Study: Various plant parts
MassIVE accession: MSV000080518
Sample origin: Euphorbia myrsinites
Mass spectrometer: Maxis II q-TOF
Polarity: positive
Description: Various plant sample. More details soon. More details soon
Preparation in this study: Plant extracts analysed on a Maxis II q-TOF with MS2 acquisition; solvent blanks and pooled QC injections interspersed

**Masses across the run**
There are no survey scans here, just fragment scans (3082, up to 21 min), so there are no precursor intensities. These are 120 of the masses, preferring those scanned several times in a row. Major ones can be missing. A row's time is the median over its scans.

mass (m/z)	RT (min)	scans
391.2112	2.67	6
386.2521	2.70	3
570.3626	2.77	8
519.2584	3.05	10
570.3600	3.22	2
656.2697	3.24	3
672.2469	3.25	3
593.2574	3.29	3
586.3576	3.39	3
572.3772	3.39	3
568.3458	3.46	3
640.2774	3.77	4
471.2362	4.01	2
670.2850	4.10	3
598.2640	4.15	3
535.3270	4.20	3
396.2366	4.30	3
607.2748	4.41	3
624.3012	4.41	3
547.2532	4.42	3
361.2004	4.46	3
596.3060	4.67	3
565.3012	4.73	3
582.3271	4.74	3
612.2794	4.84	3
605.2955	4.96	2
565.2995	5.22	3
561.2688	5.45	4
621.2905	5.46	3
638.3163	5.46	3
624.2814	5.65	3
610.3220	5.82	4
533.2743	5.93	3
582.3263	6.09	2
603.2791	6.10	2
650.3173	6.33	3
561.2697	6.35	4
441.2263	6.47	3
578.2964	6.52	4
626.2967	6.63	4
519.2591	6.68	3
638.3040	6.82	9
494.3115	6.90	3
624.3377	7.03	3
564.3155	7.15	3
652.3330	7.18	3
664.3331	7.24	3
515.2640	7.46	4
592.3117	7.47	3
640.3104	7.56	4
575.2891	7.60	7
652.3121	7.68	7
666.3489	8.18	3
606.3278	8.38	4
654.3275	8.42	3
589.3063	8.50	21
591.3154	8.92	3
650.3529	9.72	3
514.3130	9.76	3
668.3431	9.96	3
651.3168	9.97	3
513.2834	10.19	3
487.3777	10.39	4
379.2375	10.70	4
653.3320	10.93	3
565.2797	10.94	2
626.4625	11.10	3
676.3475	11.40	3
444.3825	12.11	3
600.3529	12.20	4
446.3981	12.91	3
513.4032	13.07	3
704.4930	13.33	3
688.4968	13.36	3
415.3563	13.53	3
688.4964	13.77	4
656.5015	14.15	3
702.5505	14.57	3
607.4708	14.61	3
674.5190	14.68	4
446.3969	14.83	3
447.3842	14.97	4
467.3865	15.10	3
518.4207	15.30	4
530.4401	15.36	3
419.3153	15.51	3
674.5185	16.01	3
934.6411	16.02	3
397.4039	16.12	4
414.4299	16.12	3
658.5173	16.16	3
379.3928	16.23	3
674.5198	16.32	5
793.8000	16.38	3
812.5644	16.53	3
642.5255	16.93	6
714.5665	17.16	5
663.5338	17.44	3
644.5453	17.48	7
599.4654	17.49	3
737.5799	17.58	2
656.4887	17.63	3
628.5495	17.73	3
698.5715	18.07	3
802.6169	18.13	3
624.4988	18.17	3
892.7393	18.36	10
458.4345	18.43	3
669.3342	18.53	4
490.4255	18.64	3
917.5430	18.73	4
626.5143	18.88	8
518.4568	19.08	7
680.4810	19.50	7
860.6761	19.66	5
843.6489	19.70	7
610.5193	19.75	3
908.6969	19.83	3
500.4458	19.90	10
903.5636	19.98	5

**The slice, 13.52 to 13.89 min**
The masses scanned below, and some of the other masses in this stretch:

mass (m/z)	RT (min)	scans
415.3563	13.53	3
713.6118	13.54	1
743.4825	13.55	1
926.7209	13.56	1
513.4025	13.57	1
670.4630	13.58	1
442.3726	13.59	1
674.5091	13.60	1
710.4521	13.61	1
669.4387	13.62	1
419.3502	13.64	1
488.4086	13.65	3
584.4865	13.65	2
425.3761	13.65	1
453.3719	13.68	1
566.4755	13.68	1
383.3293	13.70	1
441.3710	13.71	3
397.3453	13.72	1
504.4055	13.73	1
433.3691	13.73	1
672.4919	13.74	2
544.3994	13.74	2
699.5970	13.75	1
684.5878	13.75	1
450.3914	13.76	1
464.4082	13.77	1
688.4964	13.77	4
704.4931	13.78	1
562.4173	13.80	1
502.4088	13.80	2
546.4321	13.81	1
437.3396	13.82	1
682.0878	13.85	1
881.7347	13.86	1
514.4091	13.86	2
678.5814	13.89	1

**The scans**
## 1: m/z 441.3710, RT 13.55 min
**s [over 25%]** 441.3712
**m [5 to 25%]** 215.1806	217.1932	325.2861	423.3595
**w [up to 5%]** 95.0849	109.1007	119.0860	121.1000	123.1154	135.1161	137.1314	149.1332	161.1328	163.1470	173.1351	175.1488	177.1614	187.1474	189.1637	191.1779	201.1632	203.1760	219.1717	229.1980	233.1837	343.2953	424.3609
Ion formula C30H49O2+; adduct and structure open.
Assigned peaks:
- 95.0849 C7H11+
- 109.1007 C8H13+
- 123.1154 C9H15+
- 135.1161 C10H15+
- 137.1314 C10H17+
- 163.1470 C12H19+
- 187.1474 C14H19+
- 189.1637 C14H21+
- 191.1779 C14H23+
- 201.1632 C15H21+
- 217.1932 C16H25+
- 325.2861 C24H37+
- 423.3595 C30H47O+
- 441.3712 C30H49O2+ (precursor)

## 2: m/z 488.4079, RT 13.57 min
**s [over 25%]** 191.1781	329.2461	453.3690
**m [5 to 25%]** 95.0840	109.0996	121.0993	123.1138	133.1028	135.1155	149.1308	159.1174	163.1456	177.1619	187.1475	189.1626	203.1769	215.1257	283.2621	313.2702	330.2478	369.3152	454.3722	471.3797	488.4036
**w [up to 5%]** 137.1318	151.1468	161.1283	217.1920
Ion C31H54NO3+, likely [M+NH4]+ of C31H50O3; structure open. A better scan would help confirm this.
Assigned peaks:
- 135.1155 C10H15+
- 137.1318 C10H17+
- 151.1468 C11H19+
- 177.1619 C13H21+
- 187.1475 C14H19+
- 189.1626 C14H21+
- 191.1781 C14H23+
- 283.2621 C18H35O2+
- 329.2461 C22H33O2+
- 369.3152 C26H41O+
- 453.3690 C31H49O2+
- 471.3797 C31H51O3+
- 488.4036 C31H54NO3+ (precursor)

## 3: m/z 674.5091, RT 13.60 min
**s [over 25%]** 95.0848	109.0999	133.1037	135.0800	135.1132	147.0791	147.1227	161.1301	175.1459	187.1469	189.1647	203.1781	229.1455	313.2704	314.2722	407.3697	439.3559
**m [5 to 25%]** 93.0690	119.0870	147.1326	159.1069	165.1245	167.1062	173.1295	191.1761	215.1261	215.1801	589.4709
By mass alone: 147.1227 C5H15N4O+, 135.0800 C9H11O+, 109.0999 C8H13+, 95.0848 C7H11+, 93.0690 C7H9+.

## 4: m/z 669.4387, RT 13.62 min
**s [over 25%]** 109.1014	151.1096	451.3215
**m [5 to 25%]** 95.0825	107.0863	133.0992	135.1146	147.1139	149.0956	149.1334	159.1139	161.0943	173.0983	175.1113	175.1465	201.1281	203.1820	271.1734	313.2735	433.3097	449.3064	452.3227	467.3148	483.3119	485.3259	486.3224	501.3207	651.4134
By mass alone: 149.0956 C10H13O+, 109.1014 C8H13+.

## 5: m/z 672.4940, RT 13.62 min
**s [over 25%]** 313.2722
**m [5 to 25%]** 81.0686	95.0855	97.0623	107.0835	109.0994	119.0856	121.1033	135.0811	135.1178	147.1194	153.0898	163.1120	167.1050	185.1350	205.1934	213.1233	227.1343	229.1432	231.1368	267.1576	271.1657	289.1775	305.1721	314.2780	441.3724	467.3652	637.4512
Tentatively the lipid PA O-34:4 (C37H67O7P, [M+NH4]+).
Assigned peaks:
- 81.0686 C6H9+
- 95.0855 C7H11+
- 119.0856 C9H11+
- 153.0898 C9H13O2+
- 167.1050 C10H15O2+
- 205.1934 C15H25+
- 213.1233 C8H22O4P+
- 229.1432 C12H21O4+
- 231.1368 C15H19O2+
- 267.1576 C15H23O4+
- 271.1657 C11H28O5P+
- 289.1775 C18H25O3+
- 305.1721 C18H25O4+
- 313.2722 C19H37O3+
- 467.3652 C28H52O3P+

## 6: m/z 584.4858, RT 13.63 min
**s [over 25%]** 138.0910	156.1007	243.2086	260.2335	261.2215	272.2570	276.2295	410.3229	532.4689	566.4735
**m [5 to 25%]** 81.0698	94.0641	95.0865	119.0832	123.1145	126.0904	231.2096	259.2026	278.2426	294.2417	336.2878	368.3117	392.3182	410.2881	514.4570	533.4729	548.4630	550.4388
Ion C34H66NO6+, likely [M+H]+ of C34H65NO6; structure open.
Assigned peaks:
- 81.0698 C6H9+
- 94.0641 C6H8N+
- 126.0904 C7H12NO+
- 138.0910 C8H12NO+
- 156.1007 C8H14NO2+
- 231.2096 C17H27+
- 243.2086 C18H27+
- 261.2215 C18H29O+
- 272.2570 C16H34NO2+
- 276.2295 C18H30NO+
- 294.2417 C18H32NO2+
- 336.2878 C21H38NO2+
- 410.3229 C24H44NO4+
- 548.4630 C34H62NO4+
- 566.4735 C34H64NO5+

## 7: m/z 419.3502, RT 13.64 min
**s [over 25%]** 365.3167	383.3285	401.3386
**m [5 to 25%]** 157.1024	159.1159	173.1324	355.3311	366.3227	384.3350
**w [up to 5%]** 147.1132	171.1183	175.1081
Ion C27H47O3+, likely [M+H]+ of C27H46O3; structure open. Class: Steroids and steroid derivatives.
Assigned peaks:
- 159.1159 C12H15+
- 173.1324 C13H17+
- 365.3167 C27H41+
- 383.3285 C27H43O+
- 384.3350 C27H44O+•
- 401.3386 C27H45O2+

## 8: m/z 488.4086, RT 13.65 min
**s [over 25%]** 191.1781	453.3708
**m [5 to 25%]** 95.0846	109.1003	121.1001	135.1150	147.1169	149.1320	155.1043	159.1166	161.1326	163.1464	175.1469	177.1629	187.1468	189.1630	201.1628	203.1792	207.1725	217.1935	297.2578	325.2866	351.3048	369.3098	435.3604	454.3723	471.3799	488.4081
Ion C31H54NO3+, likely [M+NH4]+ of C31H50O3; structure open.
Assigned peaks:
- 95.0846 C7H11+
- 109.1003 C8H13+
- 147.1169 C11H15+
- 159.1166 C12H15+
- 163.1464 C12H19+
- 175.1469 C13H19+
- 177.1629 C13H21+
- 187.1468 C14H19+
- 189.1630 C14H21+
- 191.1781 C14H23+
- 201.1628 C15H21+
- 203.1792 C15H23+
- 207.1725 C14H23O+
- 217.1935 C16H25+
- 297.2578 C22H33+
- 325.2866 C24H37+
- 435.3604 C31H47O+
- 453.3708 C31H49O2+
- 471.3799 C31H51O3+
- 488.4081 C31H54NO3+ (precursor)

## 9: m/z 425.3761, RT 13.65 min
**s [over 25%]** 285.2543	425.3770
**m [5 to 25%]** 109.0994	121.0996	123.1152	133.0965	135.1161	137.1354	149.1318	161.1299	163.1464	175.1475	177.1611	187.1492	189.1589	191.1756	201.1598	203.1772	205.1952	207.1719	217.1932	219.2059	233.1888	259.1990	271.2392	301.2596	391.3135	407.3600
Ion formula C30H49O+; adduct and structure open.

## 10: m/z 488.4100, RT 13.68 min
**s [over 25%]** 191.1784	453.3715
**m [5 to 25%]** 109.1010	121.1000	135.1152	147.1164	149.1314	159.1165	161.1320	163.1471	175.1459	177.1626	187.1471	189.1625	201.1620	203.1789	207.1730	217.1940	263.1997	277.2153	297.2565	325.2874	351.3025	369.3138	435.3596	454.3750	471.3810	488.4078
Ion C31H54NO3+, likely [M+NH4]+ of C31H50O3; structure open.
Assigned peaks:
- 109.1010 C8H13+
- 147.1164 C11H15+
- 159.1165 C12H15+
- 163.1471 C12H19+
- 177.1626 C13H21+
- 187.1471 C14H19+
- 189.1625 C14H21+
- 191.1784 C14H23+
- 201.1620 C15H21+
- 203.1789 C15H23+
- 207.1730 C14H23O+
- 217.1940 C16H25+
- 263.1997 C17H27O2+
- 277.2153 C18H29O2+
- 297.2565 C22H33+
- 325.2874 C24H37+
- 369.3138 C26H41O+
- 435.3596 C31H47O+
- 453.3715 C31H49O2+
- 471.3810 C31H51O3+
- 488.4078 C31H54NO3+ (precursor)

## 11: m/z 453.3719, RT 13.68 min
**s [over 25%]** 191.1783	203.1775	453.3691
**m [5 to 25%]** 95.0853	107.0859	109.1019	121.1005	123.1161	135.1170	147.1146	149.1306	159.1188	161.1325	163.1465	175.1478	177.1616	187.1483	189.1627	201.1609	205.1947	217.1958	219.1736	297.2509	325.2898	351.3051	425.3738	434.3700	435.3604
Ion formula C31H49O2+; adduct and structure open.
Assigned peaks:
- 95.0853 C7H11+
- 107.0859 C8H11+
- 123.1161 C9H15+
- 135.1170 C10H15+
- 163.1465 C12H19+
- 175.1478 C13H19+
- 187.1483 C14H19+
- 189.1627 C14H21+
- 191.1783 C14H23+
- 203.1775 C15H23+
- 205.1947 C15H25+
- 219.1736 C15H23O+
- 351.3051 C26H39+
- 425.3738 C30H49O+
- 435.3604 C31H47O+
- 453.3691 C31H49O2+ (precursor)

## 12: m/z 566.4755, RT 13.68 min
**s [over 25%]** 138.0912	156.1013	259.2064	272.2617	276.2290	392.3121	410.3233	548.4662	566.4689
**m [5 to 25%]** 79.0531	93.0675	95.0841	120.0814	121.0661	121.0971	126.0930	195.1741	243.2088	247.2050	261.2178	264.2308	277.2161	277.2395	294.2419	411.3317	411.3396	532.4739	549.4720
Appears at about the same time as scan 6, and together they fit one molecule, C34H65NO6, as [M+H]+ there and [M+H-H2O]+ here. The ion is then C34H64NO5+.
Assigned peaks:
- 79.0531 C6H7+
- 95.0841 C7H11+
- 138.0912 C8H12NO+
- 156.1013 C8H14NO2+
- 195.1741 C13H23O+
- 243.2088 C18H27+
- 247.2050 C17H27O+
- 264.2308 C17H30NO+
- 277.2161 C18H29O2+
- 294.2419 C18H32NO2+
- 392.3121 C24H42NO3+
- 410.3233 C24H44NO4+
- 548.4662 C34H62NO4+
- 566.4689 C34H64NO5+ (precursor)

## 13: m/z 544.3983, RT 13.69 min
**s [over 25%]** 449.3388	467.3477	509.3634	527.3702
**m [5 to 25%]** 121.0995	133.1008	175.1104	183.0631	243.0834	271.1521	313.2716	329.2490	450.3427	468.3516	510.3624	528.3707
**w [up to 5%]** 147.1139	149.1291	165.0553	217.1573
Ion C33H54NO5+, likely [M+NH4]+ of C33H50O5; structure open.
Assigned peaks:
- 175.1104 C12H15O+
- 217.1573 C15H21O+
- 271.1521 C14H23O5+
- 313.2716 C19H37O3+
- 449.3388 C31H45O2+
- 467.3477 C31H47O3+
- 527.3702 C33H51O5+

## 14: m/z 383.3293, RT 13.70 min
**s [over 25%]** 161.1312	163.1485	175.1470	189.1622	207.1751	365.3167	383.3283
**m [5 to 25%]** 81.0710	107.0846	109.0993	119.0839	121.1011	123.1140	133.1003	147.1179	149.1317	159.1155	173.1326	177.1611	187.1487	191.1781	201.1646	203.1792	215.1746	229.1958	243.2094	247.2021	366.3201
Ion formula C27H43O+; adduct and structure open.
Assigned peaks:
- 107.0846 C8H11+
- 159.1155 C12H15+
- 173.1326 C13H17+
- 175.1470 C13H19+
- 189.1622 C14H21+
- 191.1781 C14H23+
- 203.1792 C15H23+
- 243.2094 C18H27+
- 365.3167 C27H41+
- 383.3283 C27H43O+ (precursor)

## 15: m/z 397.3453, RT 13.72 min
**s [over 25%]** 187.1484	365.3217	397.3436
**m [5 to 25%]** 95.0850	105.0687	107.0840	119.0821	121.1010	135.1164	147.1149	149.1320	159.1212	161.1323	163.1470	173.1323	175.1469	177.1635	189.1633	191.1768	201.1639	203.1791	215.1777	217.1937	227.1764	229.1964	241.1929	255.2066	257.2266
Ion formula C28H45O+; adduct and structure open.
Assigned peaks:
- 95.0850 C7H11+
- 105.0687 C8H9+
- 107.0840 C8H11+
- 135.1164 C10H15+
- 163.1470 C12H19+
- 173.1323 C13H17+
- 175.1469 C13H19+
- 177.1635 C13H21+
- 187.1484 C14H19+
- 189.1633 C14H21+
- 201.1639 C15H21+
- 203.1791 C15H23+
- 215.1777 C16H23+
- 217.1937 C16H25+
- 241.1929 C18H25+
- 257.2266 C19H29+
- 397.3436 C28H45O+ (precursor)

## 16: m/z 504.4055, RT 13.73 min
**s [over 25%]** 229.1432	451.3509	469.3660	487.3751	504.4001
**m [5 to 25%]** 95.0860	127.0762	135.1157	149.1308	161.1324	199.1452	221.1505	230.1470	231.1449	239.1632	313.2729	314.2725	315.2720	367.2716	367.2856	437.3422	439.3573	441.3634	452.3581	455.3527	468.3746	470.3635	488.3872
Ion formula probably C28H56NO6+. What was isolated is the M+2 isotope of that ion.

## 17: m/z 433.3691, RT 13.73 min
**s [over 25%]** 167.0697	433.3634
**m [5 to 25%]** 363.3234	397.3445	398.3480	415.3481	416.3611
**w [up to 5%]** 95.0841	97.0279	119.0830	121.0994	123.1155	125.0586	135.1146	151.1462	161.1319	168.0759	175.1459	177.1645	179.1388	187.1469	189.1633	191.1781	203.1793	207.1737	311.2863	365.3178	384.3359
By mass alone: 123.1155 C9H15+. Formula candidates: C28H49O3+ 0.32.

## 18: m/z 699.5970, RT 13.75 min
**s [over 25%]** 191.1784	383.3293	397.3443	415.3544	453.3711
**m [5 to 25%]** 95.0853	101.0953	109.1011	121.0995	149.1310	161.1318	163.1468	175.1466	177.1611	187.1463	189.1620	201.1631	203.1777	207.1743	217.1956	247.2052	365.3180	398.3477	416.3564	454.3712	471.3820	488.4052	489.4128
By mass alone: 163.1468 C12H19+, 109.1011 C8H13+, 95.0853 C7H11+.

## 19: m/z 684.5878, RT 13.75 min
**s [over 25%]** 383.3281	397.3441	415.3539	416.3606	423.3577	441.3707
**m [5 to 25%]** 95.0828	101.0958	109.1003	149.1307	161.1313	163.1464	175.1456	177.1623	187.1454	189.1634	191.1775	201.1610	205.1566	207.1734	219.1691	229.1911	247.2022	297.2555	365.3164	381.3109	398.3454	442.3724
By mass alone: 109.1003 C8H13+, 101.0958 C6H13O+.

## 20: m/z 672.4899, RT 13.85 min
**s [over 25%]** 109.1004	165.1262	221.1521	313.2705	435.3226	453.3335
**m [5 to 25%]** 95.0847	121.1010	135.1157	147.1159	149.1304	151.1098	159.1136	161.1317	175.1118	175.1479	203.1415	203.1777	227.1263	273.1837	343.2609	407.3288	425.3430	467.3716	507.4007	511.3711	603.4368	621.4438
By mass alone: 147.1159 C11H15+, 135.1157 C10H15+, 109.1004 C8H13+, 95.0847 C7H11+. Formula candidates: C35H72NNaO7P+ 0.19.

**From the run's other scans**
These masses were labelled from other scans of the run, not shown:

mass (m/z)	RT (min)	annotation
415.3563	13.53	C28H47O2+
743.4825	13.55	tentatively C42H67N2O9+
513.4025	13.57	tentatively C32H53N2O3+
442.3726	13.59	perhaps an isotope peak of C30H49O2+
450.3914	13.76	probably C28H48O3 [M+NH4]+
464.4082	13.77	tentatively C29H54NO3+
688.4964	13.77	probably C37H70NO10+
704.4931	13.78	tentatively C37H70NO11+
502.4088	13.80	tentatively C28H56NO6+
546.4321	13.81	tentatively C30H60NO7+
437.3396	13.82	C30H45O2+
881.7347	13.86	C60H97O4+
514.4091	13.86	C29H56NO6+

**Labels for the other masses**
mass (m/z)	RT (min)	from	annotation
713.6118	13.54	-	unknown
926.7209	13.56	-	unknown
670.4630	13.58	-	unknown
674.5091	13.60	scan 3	unknown
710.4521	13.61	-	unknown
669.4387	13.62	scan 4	unknown
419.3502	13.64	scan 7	probably C27H46O3 [M+H]+
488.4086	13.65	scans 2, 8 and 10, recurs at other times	probably C31H50O3 [M+NH4]+ (perhaps background, or a peak's tail)
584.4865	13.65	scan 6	probably C34H65NO6 [M+H]+
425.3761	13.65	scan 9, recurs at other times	probably C30H49O+ (perhaps background, or a peak's tail)
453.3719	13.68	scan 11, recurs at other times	C31H49O2+ (perhaps background, or a peak's tail)
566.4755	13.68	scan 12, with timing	probably [M+H-H2O]+ of the molecule that gives 584.4865 (C34H65NO6)
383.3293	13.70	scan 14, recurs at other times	C27H43O+ (perhaps background, or a peak's tail)
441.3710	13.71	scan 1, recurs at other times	C30H49O2+ (perhaps background, or a peak's tail)
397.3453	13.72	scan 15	C28H45O+
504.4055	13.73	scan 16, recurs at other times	perhaps an isotope peak of C28H56NO6+ (perhaps background, or a peak's tail)
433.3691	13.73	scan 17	unknown
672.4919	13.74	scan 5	tentatively PA O-34:4, C37H67O7P [M+NH4]+
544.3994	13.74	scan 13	probably C33H50O5 [M+NH4]+
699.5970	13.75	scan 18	unknown
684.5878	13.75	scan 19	unknown
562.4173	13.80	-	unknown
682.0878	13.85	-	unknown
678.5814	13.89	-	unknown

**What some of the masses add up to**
- At 13.65 min, 2 masses probably come from one molecule, C34H65NO6: 584.4865 [M+H]+ and 566.4755 [M+H-H2O]+.